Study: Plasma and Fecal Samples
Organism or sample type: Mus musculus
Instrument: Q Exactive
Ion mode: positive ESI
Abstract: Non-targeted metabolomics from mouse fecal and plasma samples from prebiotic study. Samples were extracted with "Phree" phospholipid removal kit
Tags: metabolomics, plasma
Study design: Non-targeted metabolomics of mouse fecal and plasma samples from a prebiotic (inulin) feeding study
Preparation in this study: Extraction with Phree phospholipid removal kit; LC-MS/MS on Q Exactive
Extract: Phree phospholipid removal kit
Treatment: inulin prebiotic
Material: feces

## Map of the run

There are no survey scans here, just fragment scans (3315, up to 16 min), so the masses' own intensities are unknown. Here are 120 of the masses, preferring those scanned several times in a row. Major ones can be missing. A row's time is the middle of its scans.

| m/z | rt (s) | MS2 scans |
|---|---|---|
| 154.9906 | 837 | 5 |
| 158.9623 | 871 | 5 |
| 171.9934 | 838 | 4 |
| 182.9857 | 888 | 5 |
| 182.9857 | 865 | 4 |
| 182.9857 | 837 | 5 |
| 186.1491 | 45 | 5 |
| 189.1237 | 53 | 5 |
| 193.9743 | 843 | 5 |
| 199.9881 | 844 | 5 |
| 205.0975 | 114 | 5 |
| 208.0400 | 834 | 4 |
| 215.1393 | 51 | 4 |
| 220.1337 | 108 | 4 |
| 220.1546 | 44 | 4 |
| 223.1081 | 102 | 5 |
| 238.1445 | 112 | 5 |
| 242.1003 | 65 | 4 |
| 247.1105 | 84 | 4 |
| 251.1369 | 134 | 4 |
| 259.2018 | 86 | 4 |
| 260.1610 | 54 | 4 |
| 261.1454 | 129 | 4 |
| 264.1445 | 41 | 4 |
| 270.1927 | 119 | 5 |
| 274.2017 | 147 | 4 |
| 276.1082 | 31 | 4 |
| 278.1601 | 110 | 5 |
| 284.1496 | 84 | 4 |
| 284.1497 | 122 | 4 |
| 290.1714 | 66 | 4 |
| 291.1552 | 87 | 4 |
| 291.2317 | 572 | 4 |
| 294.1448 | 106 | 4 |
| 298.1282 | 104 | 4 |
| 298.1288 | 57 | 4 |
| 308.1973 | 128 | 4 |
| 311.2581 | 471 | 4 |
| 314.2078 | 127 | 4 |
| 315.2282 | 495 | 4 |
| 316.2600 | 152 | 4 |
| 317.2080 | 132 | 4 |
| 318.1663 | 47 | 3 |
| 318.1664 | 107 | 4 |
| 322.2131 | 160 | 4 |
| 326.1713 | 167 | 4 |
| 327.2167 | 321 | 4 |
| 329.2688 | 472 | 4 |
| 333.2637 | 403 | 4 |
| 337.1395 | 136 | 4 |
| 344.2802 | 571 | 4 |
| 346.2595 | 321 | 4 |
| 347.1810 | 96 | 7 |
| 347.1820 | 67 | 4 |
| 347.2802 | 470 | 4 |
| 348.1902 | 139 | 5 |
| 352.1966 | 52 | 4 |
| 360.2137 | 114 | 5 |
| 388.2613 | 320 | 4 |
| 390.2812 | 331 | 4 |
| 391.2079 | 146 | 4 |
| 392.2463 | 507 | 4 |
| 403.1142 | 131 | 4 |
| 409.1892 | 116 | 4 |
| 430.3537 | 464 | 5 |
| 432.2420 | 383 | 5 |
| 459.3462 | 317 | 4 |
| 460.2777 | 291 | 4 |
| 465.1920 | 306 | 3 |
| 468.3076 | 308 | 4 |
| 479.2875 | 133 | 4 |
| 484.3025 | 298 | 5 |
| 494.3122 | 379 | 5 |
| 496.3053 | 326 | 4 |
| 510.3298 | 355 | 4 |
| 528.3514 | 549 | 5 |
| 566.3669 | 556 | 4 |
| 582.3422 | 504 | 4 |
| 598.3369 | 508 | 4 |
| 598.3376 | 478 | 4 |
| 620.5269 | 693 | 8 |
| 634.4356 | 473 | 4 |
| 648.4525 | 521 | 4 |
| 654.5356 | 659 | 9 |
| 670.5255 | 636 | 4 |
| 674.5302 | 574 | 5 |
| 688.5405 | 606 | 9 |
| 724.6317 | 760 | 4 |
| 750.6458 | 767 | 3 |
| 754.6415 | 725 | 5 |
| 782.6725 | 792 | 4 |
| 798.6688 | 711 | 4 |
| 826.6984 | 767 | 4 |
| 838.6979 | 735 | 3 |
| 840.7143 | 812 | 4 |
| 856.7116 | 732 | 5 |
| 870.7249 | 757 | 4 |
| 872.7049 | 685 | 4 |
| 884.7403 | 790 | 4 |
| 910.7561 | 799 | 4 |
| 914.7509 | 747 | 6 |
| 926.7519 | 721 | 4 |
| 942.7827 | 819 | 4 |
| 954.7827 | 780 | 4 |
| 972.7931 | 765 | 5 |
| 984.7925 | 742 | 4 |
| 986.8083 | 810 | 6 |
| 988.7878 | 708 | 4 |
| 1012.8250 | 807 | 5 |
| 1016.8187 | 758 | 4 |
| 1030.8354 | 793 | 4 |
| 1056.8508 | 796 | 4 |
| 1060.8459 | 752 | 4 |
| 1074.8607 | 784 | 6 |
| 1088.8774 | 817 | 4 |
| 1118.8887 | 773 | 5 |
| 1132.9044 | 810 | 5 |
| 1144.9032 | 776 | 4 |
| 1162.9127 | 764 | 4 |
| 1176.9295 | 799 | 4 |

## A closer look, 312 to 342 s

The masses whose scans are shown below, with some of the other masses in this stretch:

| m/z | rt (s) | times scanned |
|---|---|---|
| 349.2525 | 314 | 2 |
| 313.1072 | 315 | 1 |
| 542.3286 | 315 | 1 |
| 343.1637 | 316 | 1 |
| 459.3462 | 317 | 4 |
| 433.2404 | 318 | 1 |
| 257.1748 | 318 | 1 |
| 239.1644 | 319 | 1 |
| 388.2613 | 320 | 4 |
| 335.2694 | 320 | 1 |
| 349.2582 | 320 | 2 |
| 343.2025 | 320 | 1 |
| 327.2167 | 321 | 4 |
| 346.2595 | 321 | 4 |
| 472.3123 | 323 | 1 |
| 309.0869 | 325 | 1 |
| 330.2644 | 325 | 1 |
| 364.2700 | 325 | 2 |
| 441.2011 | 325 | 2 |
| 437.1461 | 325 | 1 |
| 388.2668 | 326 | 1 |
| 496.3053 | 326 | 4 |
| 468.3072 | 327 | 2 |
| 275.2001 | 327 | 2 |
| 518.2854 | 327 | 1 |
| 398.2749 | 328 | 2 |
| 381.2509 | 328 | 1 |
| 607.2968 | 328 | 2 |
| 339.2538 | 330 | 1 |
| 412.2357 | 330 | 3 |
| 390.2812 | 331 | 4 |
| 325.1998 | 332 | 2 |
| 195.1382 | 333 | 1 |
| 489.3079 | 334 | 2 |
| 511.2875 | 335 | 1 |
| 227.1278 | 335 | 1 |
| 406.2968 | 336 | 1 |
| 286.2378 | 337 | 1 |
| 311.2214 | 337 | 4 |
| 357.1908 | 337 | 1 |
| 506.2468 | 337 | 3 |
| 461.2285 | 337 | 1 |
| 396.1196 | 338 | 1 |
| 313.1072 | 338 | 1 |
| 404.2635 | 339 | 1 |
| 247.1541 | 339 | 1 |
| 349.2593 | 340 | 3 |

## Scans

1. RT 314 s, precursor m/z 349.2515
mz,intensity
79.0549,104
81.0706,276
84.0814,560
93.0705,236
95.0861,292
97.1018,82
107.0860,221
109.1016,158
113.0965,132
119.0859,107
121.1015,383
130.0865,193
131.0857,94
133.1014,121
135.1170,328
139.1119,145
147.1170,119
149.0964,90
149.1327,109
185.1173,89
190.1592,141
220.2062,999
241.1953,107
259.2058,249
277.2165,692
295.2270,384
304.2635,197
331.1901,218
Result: Fragments with one fitting formula: 149.1327 C11H17+, 149.0964 C10H13O+, 147.1170 C11H15+, 139.1119 C9H15O+, 135.1170 C10H15+, 133.1014 C10H13+, 131.0857 C10H11+, 130.0865 C6H12NO2+, 121.1015 C9H13+, 119.0859 C9H11+, 113.0965 C7H13O+, 109.1016 C8H13+, 107.0860 C8H11+, 97.1018 C7H13+, 95.0861 C7H11+, 93.0705 C7H9+, 84.0814 C5H10N+, 81.0706 C6H9+, 79.0549 C6H7+. Possible markers: 84.0814 (lysine or pipecolate immonium). Formula: undetermined. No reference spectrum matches.

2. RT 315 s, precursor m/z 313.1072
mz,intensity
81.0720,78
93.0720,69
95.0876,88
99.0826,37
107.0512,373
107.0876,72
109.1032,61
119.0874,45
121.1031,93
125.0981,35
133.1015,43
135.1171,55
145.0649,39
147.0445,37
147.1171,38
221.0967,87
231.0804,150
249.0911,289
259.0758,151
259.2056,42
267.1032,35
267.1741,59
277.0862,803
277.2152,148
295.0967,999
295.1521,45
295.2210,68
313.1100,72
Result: C18H17O5+; most likely C18H16O5 as [M+H]+. No structure assigned. A better scan would help confirm this.
Peak formulas, by exact mass:
m/z 313.1100 precursor
m/z 295.0967 C18H15O4+ loss of H2O
m/z 277.0862 C18H13O3+ loss of 2 H2O
m/z 259.0758 C18H11O2+ loss of 3 H2O
m/z 249.0911 C17H13O2+ loss of CH2O2 + H2O
m/z 231.0804 C17H11O+
m/z 221.0967 C16H13O+ loss of C2H4O4
m/z 133.1015 C10H13+ loss of C8H4O5

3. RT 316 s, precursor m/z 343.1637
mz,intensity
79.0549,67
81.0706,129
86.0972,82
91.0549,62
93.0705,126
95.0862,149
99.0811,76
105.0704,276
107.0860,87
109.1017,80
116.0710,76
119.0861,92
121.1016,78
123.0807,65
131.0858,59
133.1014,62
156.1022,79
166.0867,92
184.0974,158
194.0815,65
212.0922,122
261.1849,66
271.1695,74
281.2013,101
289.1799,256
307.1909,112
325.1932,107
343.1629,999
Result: C17H24N2NaO4+; most likely C17H24N2O4 as [M+Na]+. No structure assigned. Another ion of the same compound would help confirm this.
Peak formulas, by exact mass:
m/z 343.1629 precursor
m/z 212.0922 C10H14NO4+ loss of C7H10NNa
m/z 194.0815 C10H12NO3+ loss of C7H12NNaO
m/z 184.0974 C9H14NO3+ loss of C8H10NNaO
m/z 166.0867 C9H12NO2+ loss of C8H12NNaO2
m/z 156.1022 C8H14NO2+ loss of C9H10NNaO2
m/z 133.1014 C10H13+
m/z 131.0858 C10H11+
m/z 123.0807 C8H11O+
m/z 121.1016 C9H13+
m/z 119.0861 C9H11+
m/z 116.0710 C5H10NO2+
m/z 109.1017 C8H13+
m/z 107.0860 C8H11+
m/z 105.0704 C8H9+
m/z 99.0811 C6H11O+
m/z 95.0862 C7H11+
m/z 93.0705 C7H9+
m/z 91.0549 C7H7+
m/z 86.0972 C5H12N+
m/z 81.0706 C6H9+
m/z 79.0549 C6H7+

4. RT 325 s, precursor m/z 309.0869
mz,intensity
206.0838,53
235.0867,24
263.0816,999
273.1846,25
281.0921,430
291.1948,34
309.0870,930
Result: The ion is C17H13N2O4+.
Peak formulas, by exact mass:
m/z 309.0870 precursor
m/z 281.0921 C16H13N2O3+ loss of CO
m/z 263.0816 C16H11N2O2+ loss of CH2O2

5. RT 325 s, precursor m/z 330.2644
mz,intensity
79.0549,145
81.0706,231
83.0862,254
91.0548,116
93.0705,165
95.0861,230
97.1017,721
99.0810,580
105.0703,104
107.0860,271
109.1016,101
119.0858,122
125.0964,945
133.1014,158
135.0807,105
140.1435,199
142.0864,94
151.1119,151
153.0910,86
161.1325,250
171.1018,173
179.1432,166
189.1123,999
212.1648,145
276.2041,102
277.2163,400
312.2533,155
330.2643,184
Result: The ion is C18H36NO4+.
Peak formulas, by exact mass:
m/z 330.2643 precursor
m/z 312.2533 C18H34NO3+ loss of H2O
m/z 277.2163 C18H29O2+ loss of 2 H2O + NH3
m/z 212.1648 C12H22NO2+ loss of C6H14O2
m/z 189.1123 C9H17O4+ loss of C9H19N
m/z 179.1432 C12H19O+
m/z 171.1018 C9H15O3+ loss of C9H21NO
m/z 161.1325 C12H17+
m/z 153.0910 C9H13O2+
m/z 151.1119 C10H15O+
m/z 142.0864 C7H12NO2+ loss of C11H24O2
m/z 140.1435 C9H18N+ loss of C9H18O4
m/z 135.0807 C9H11O+
m/z 133.1014 C10H13+
m/z 125.0964 C8H13O+
m/z 119.0858 C9H11+
m/z 109.1016 C8H13+
m/z 107.0860 C8H11+
m/z 105.0703 C8H9+
m/z 99.0810 C6H11O+
m/z 97.1017 C7H13+
m/z 95.0861 C7H11+
m/z 93.0705 C7H9+
m/z 91.0548 C7H7+
m/z 83.0862 C6H11+
m/z 81.0706 C6H9+
m/z 79.0549 C6H7+

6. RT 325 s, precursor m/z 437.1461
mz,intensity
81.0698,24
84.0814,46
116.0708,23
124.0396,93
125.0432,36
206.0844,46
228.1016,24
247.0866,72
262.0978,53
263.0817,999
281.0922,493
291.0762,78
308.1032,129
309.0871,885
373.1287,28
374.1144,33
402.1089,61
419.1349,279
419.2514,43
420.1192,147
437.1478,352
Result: C22H21N4O6+; most likely C22H20N4O6 as [M+H]+. No structure assigned.
Ranked candidates for C22H20N4O6 [M+H]+:
NC(=O)CCC(NC(=O)c1cc2c([nH]c3ccccc32)c(-c2ccc(CO)o2)n1)C(=O)O (in silico) 0.22
none of these 0.78
Peak formulas, by exact mass:
m/z 437.1478 precursor
m/z 420.1192 C22H18N3O6+ loss of NH3
m/z 419.1349 C22H19N4O5+ loss of H2O
m/z 402.1089 C22H16N3O5+ loss of H2O + NH3
m/z 309.0871 C17H13N2O4+ loss of C5H8N2O2
m/z 308.1032 C17H14N3O3+ loss of C5H7NO3
m/z 291.0762 C17H11N2O3+ loss of C5H10N2O3
m/z 281.0922 C16H13N2O3+ loss of C6H8N2O3
m/z 263.0817 C16H11N2O2+ loss of C6H10N2O4
m/z 262.0978 C16H12N3O+ loss of C6H9NO5
m/z 247.0866 C16H11N2O+ loss of C6H10N2O5
m/z 124.0396 C6H6NO2+
m/z 84.0814 C5H10N+

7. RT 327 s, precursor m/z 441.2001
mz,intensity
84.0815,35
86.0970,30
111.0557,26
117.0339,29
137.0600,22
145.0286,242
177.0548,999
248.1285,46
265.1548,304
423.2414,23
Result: Tentative: Diferuloyl putrescine (C24H28N2O6, [M+H]+), COc1cc(C=CC(=O)NCCCCNC(=O)C=Cc2ccc(O)c(OC)c2)ccc1O, or a close isomer.
Peak formulas, by exact mass:
m/z 265.1548 C14H21N2O3+ loss of C10H8O3
m/z 248.1285 C14H18NO3+ loss of C10H11NO3
m/z 177.0548 C10H9O3+
m/z 145.0286 C9H5O2+
m/z 117.0339 C8H5O+

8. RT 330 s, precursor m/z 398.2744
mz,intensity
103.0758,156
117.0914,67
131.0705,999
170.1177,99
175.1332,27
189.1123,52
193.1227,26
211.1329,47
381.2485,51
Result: The ion is C18H40NO8+.
Peak formulas, by exact mass:
m/z 381.2485 C18H37O8+ loss of NH3
m/z 211.1329 C12H19O3+
m/z 189.1123 C9H17O4+
m/z 170.1177 C9H16NO2+
m/z 131.0705 C6H11O3+
m/z 117.0914 C6H13O2+
m/z 103.0758 C5H11O2+

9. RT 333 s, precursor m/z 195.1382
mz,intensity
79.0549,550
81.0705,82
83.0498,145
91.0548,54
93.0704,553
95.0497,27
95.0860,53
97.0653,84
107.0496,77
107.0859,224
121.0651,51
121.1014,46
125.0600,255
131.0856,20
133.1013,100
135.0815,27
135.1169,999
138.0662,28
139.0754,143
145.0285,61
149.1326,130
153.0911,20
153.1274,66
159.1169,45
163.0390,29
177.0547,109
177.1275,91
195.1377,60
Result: The ion is C12H19O2+.
Peak formulas, by exact mass:
m/z 195.1377 precursor
m/z 177.1275 C12H17O+ loss of H2O
m/z 159.1169 C12H15+ loss of 2 H2O
m/z 153.1274 C10H17O+ loss of C2H2O
m/z 149.1326 C11H17+ loss of CH2O2
m/z 139.0754 C8H11O2+ loss of C4H8
m/z 135.1169 C10H15+ loss of C2H4O2
m/z 133.1013 C10H13+ loss of C2H6O2
m/z 125.0600 C7H9O2+ loss of C5H10
m/z 121.1014 C9H13+ loss of C3H6O2
m/z 121.0651 C8H9O+ loss of C4H10O
m/z 107.0859 C8H11+ loss of C4H8O2
m/z 107.0496 C7H7O+ loss of C5H12O
m/z 97.0653 C6H9O+ loss of C6H10O
m/z 95.0860 C7H11+ loss of C5H8O2
m/z 93.0704 C7H9+ loss of C5H10O2
m/z 91.0548 C7H7+ loss of C5H12O2
m/z 83.0498 C5H7O+ loss of C7H12O
m/z 81.0705 C6H9+ loss of C6H10O2
m/z 79.0549 C6H7+ loss of C6H12O2

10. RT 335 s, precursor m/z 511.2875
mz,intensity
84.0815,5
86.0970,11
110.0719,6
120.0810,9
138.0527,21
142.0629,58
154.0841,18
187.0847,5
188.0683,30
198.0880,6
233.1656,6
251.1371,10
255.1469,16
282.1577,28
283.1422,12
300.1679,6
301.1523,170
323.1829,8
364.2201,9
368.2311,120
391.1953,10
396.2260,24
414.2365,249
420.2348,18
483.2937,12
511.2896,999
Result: C26H40N4NaO5+; most likely C26H40N4O5 as [M+Na]+. No structure assigned. Class: Polypeptides.
Peak formulas, by exact mass:
m/z 511.2896 precursor
m/z 483.2937 C25H40N4NaO4+ loss of CO
m/z 414.2365 C21H33N3NaO4+ loss of C5H7NO
m/z 396.2260 C21H31N3NaO3+ loss of C5H9NO2
m/z 391.1953 C17H28N4NaO5+ loss of C9H12
m/z 368.2311 C20H31N3NaO2+ loss of C6H9NO3
m/z 283.1422 C15H20N2NaO2+
m/z 282.1577 C15H21N3NaO+
m/z 188.0683 C9H11NNaO2+
m/z 154.0841 C6H13NNaO2+
m/z 142.0629 C8H9NNa+
m/z 138.0527 C5H9NNaO2+
m/z 86.0970 C5H12N+

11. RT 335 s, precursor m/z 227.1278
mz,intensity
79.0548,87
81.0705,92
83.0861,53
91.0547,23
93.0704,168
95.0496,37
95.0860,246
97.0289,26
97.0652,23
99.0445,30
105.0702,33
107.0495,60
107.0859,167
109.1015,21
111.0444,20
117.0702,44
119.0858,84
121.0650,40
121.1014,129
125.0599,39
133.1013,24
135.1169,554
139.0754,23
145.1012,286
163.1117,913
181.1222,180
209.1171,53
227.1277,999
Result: The ion is C12H19O4+.
Peak formulas, by exact mass:
m/z 227.1277 precursor
m/z 209.1171 C12H17O3+ loss of H2O
m/z 181.1222 C11H17O2+ loss of CH2O2
m/z 163.1117 C11H15O+ loss of CH2O2 + H2O
m/z 145.1012 C11H13+
m/z 135.1169 C10H15+ loss of C2H4O4
m/z 125.0599 C7H9O2+ loss of C5H10O2
m/z 121.1014 C9H13+ loss of C3H6O4
m/z 121.0650 C8H9O+ loss of C4H10O3
m/z 119.0858 C9H11+ loss of C3H8O4
m/z 117.0702 C9H9+
m/z 107.0859 C8H11+ loss of C4H8O4
m/z 107.0495 C7H7O+ loss of C5H12O3
m/z 95.0860 C7H11+ loss of C5H8O4
m/z 95.0496 C6H7O+ loss of C6H12O3
m/z 93.0704 C7H9+ loss of C5H10O4
m/z 83.0861 C6H11+ loss of C6H8O4
m/z 81.0705 C6H9+ loss of C6H10O4
m/z 79.0548 C6H7+ loss of C6H12O4

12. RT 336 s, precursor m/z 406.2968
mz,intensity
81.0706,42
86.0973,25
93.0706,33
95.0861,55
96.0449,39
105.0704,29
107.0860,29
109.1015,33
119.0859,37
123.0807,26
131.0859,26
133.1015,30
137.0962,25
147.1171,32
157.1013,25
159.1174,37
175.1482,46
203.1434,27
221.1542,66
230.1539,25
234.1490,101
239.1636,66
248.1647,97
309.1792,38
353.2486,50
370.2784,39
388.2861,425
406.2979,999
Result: Best ion formula, uncertain: C24H40NO4+.
Peak formulas, by exact mass:
m/z 406.2979 precursor
m/z 388.2861 C24H38NO3+ loss of H2O
m/z 353.2486 C24H33O2+ loss of 2 H2O + NH3
m/z 248.1647 C15H22NO2+ loss of C9H18O2
m/z 234.1490 C14H20NO2+ loss of C10H20O2
m/z 230.1539 C15H20NO+ loss of C9H20O3
m/z 221.1542 C14H21O2+ loss of C10H19NO2
m/z 203.1434 C14H19O+
m/z 175.1482 C13H19+
m/z 159.1174 C12H15+
m/z 157.1013 C12H13+
m/z 147.1171 C11H15+
m/z 137.0962 C9H13O+
m/z 133.1015 C10H13+
m/z 131.0859 C10H11+
m/z 123.0807 C8H11O+
m/z 119.0859 C9H11+
m/z 109.1015 C8H13+
m/z 107.0860 C8H11+
m/z 105.0704 C8H9+
m/z 96.0449 C5H6NO+
m/z 95.0861 C7H11+
m/z 93.0706 C7H9+
m/z 86.0973 C5H12N+
m/z 81.0706 C6H9+

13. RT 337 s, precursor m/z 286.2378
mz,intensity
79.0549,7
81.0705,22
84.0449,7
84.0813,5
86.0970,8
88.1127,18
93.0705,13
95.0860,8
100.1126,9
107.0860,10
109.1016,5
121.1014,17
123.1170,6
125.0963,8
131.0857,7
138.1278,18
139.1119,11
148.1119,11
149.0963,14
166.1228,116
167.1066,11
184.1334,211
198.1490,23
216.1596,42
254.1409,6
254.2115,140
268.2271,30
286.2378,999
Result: C16H32NO3+; most likely C16H31NO3 as [M+H]+. No structure assigned.
Peak formulas, by exact mass:
m/z 286.2378 precursor
m/z 268.2271 C16H30NO2+ loss of H2O
m/z 254.2115 C15H28NO2+ loss of CH4O
m/z 216.1596 C11H22NO3+ loss of C5H10
m/z 198.1490 C11H20NO2+ loss of C5H12O
m/z 184.1334 C10H18NO2+ loss of C6H14O
m/z 149.0963 C10H13O+
m/z 148.1119 C10H14N+
m/z 139.1119 C9H15O+ loss of C7H17NO2
m/z 138.1278 C9H16N+ loss of C7H16O3
m/z 121.1014 C9H13+
m/z 107.0860 C8H11+
m/z 100.1126 C6H14N+ loss of C10H18O3
m/z 93.0705 C7H9+
m/z 88.1127 C5H14N+ loss of C11H18O3
m/z 81.0705 C6H9+

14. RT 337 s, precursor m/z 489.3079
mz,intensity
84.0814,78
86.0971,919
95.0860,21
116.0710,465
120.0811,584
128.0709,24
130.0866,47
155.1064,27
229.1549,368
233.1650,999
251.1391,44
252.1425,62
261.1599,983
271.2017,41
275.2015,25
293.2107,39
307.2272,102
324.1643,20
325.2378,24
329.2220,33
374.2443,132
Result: C26H41N4O5+; most likely C26H40N4O5 as [M+H]+. No structure assigned. Class: Polypeptides.
Ranked candidates for C26H40N4O5 [M+H]+:
CCC(C)C(N)C(=O)NC(Cc1ccccc1)C(=O)NC(C(=O)N1CCCC1C(=O)O)C(C)CC (in silico) 0.09
CCC(C)C(N)C(=O)NC(Cc1ccccc1)C(=O)NC(CC(C)C)C(=O)N1CCCC1C(=O)O (in silico) 0.03
CCC(C)C(NC(=O)C(Cc1ccccc1)NC(=O)C(N)CC(C)C)C(=O)N1CCCC1C(=O)O (in silico) 0.03
none of these 0.85
Peak formulas, by exact mass:
m/z 374.2443 C21H32N3O3+ loss of C5H9NO2
m/z 307.2272 C19H31O3+ loss of C7H10N4O2
m/z 271.2017 C14H27N2O3+
m/z 261.1599 C15H21N2O2+
m/z 251.1391 C13H19N2O3+
m/z 233.1650 C14H21N2O+
m/z 229.1549 C11H21N2O3+
m/z 130.0866 C6H12NO2+
m/z 120.0811 C8H10N+
m/z 116.0710 C5H10NO2+
m/z 86.0971 C5H12N+
m/z 84.0814 C5H10N+

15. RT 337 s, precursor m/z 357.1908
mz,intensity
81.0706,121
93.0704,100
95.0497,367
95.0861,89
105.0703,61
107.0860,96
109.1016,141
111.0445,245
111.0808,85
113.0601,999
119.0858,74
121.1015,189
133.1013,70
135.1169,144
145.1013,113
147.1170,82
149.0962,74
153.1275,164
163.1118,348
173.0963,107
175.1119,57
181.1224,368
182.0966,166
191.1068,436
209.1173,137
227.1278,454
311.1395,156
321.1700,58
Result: C18H29O7+; most likely C18H28O7 as [M+H]+. No structure assigned.
Peak formulas, by exact mass:
m/z 321.1700 C18H25O5+ loss of 2 H2O
m/z 227.1278 C12H19O4+ loss of C6H10O3
m/z 209.1173 C12H17O3+ loss of C6H12O4
m/z 191.1068 C12H15O2+ loss of C6H14O5
m/z 181.1224 C11H17O2+ loss of C7H12O5
m/z 175.1119 C12H15O+ loss of C6H14O6
m/z 173.0963 C12H13O+
m/z 163.1118 C11H15O+ loss of C7H14O6
m/z 153.1275 C10H17O+
m/z 149.0962 C10H13O+
m/z 147.1170 C11H15+
m/z 145.1013 C11H13+
m/z 135.1169 C10H15+
m/z 133.1013 C10H13+
m/z 121.1015 C9H13+
m/z 119.0858 C9H11+
m/z 113.0601 C6H9O2+
m/z 111.0808 C7H11O+
m/z 111.0445 C6H7O2+
m/z 109.1016 C8H13+
m/z 107.0860 C8H11+
m/z 105.0703 C8H9+
m/z 95.0861 C7H11+
m/z 95.0497 C6H7O+
m/z 93.0704 C7H9+
m/z 81.0706 C6H9+

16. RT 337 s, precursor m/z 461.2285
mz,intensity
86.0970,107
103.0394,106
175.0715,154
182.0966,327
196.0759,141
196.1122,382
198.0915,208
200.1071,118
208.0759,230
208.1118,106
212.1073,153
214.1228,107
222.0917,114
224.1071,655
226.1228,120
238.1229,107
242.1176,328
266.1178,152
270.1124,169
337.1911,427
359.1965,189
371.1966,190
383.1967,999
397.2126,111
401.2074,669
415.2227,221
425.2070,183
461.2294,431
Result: C24H33N2O7+; most likely C24H32N2O7 as [M+H]+. No structure assigned.
Peak formulas, by exact mass:
m/z 461.2294 precursor
m/z 425.2070 C24H29N2O5+ loss of 2 H2O
m/z 415.2227 C23H31N2O5+ loss of CH2O2
m/z 401.2074 C22H29N2O5+ loss of C2H4O2
m/z 397.2126 C23H29N2O4+ loss of CH2O2 + H2O
m/z 383.1967 C22H27N2O4+ loss of C2H6O3
m/z 371.1966 C21H27N2O4+ loss of C3H6O3
m/z 359.1965 C20H27N2O4+ loss of C4H6O3
m/z 337.1911 C21H25N2O2+ loss of C3H8O5
m/z 270.1124 C16H16NO3+ loss of C8H17NO4
m/z 266.1178 C17H16NO2+ loss of C7H17NO5
m/z 242.1176 C15H16NO2+
m/z 238.1229 C16H16NO+
m/z 226.1228 C15H16NO+
m/z 224.1071 C15H14NO+
m/z 222.0917 C15H12NO+
m/z 214.1228 C14H16NO+
m/z 212.1073 C14H14NO+
m/z 208.1118 C15H14N+
m/z 208.0759 C14H10NO+
m/z 200.1071 C13H14NO+
m/z 198.0915 C13H12NO+
m/z 196.1122 C14H14N+
m/z 196.0759 C13H10NO+
m/z 182.0966 C13H12N+
m/z 175.0715 C6H11N2O4+
m/z 103.0394 C4H7O3+
m/z 86.0970 C5H12N+

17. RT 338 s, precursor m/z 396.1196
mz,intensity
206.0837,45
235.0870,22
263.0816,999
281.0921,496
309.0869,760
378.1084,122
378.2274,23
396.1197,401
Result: C20H18N3O6+; most likely C20H17N3O6 as [M+H]+. No structure assigned.
Ranked candidates for C20H17N3O6 [M+H]+:
O=C(NC(CO)C(=O)O)c1cc2c([nH]c3ccccc32)c(-c2ccc(CO)o2)n1 (in silico) 0.20
none of these 0.80
Peak formulas, by exact mass:
m/z 396.1197 precursor
m/z 378.1084 C20H16N3O5+ loss of H2O
m/z 309.0869 C17H13N2O4+ loss of C3H5NO2
m/z 281.0921 C16H13N2O3+ loss of C4H5NO3
m/z 263.0816 C16H11N2O2+ loss of C4H7NO4

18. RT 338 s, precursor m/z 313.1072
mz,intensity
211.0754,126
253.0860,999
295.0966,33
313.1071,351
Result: Best ion formula, uncertain: C18H17O5+.
Ranked candidates for C18H16O5 [M+H]+:
Combretastatin D-1, O=C1CCc2ccc(O)c(c2)Oc2ccc(cc2)C2OC2CO1 0.26
O=C1CCc2ccc(O)c(c2)Oc2cccc(c2)C2OC2CO1 0.04
none of these 0.70
Peak formulas, by exact mass:
m/z 313.1071 precursor
m/z 253.0860 C16H13O3+ loss of C2H4O2
m/z 211.0754 C14H11O2+ loss of C4H6O3

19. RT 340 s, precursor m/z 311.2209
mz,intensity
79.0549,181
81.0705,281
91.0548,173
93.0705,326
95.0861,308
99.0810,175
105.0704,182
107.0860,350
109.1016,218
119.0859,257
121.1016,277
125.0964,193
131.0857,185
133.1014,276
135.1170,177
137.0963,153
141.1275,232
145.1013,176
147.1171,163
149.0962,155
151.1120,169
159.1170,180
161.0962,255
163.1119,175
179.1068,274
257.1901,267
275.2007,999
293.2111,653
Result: The ion is C18H31O4+. Class: Fatty Acyls.
Peak formulas, by exact mass:
m/z 293.2111 C18H29O3+ loss of H2O
m/z 275.2007 C18H27O2+ loss of 2 H2O
m/z 257.1901 C18H25O+ loss of 3 H2O
m/z 179.1068 C11H15O2+ loss of C7H16O2
m/z 163.1119 C11H15O+ loss of C7H16O3
m/z 161.0962 C11H13O+
m/z 159.1170 C12H15+
m/z 151.1120 C10H15O+ loss of C8H16O3
m/z 149.0962 C10H13O+ loss of C8H18O3
m/z 147.1171 C11H15+ loss of C7H16O4
m/z 145.1013 C11H13+
m/z 141.1275 C9H17O+ loss of C9H14O3
m/z 137.0963 C9H13O+ loss of C9H18O3
m/z 135.1170 C10H15+ loss of C8H16O4
m/z 133.1014 C10H13+ loss of C8H18O4
m/z 131.0857 C10H11+
m/z 125.0964 C8H13O+ loss of C10H18O3
m/z 121.1016 C9H13+ loss of C9H18O4
m/z 119.0859 C9H11+ loss of C9H20O4
m/z 109.1016 C8H13+
m/z 107.0860 C8H11+
m/z 105.0704 C8H9+
m/z 99.0810 C6H11O+
m/z 95.0861 C7H11+
m/z 93.0705 C7H9+
m/z 91.0548 C7H7+
m/z 81.0705 C6H9+
m/z 79.0549 C6H7+

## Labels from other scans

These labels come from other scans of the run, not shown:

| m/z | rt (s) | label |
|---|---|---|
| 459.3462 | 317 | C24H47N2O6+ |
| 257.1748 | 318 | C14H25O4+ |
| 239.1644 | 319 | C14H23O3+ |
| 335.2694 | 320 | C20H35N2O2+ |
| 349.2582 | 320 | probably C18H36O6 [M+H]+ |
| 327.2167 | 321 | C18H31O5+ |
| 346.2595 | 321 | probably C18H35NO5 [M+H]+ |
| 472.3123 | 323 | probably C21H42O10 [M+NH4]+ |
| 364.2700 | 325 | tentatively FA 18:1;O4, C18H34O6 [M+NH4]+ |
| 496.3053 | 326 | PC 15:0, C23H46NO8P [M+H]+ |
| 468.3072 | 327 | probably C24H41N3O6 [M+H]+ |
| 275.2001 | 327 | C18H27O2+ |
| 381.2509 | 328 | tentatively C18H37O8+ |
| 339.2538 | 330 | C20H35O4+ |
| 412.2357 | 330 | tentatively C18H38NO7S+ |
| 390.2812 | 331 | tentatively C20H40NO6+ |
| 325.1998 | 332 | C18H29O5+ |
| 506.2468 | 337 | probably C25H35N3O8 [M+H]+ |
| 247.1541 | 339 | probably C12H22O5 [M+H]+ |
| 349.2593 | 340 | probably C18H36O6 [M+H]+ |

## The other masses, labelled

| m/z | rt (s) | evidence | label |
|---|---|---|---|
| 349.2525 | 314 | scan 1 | no label |
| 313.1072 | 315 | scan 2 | probably C18H16O5 [M+H]+ |
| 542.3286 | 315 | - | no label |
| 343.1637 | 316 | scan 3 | probably C17H24N2O4 [M+Na]+ |
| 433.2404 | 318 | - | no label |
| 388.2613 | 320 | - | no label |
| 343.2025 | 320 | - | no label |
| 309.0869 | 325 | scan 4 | C17H13N2O4+ |
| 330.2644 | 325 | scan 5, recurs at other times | C18H36NO4+ (perhaps background, or a peak's tail) |
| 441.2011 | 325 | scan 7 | tentatively Diferuloyl putrescine or an isomer, C24H28N2O6 [M+H]+ |
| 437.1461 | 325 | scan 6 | probably C22H20N4O6 [M+H]+ |
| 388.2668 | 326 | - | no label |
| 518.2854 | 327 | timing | probably [M+Na]+ of the molecule that gives 496.3053 (PC 15:0) |
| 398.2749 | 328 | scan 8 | C18H40NO8+ |
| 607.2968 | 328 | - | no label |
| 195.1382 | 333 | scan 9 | C12H19O2+ |
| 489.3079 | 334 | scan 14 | probably C26H40N4O5 [M+H]+ |
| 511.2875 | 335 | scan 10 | probably C26H40N4O5 [M+Na]+ |
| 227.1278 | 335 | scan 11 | C12H19O4+ |
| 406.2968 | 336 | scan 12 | tentatively C24H40NO4+ |
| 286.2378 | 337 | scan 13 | probably C16H31NO3 [M+H]+ |
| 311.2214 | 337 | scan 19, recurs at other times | C18H31O4+ (perhaps background, or a peak's tail) |
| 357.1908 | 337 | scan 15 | probably C18H28O7 [M+H]+ |
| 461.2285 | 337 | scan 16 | probably C24H32N2O7 [M+H]+ |
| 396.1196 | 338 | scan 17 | probably C20H17N3O6 [M+H]+ |
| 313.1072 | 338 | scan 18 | tentatively C18H17O5+ |
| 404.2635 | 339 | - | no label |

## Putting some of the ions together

- At 326 s, 2 masses probably come from one molecule, PC 15:0 (C23H46NO8P): 496.3053 [M+H]+ and 518.2854 [M+Na]+.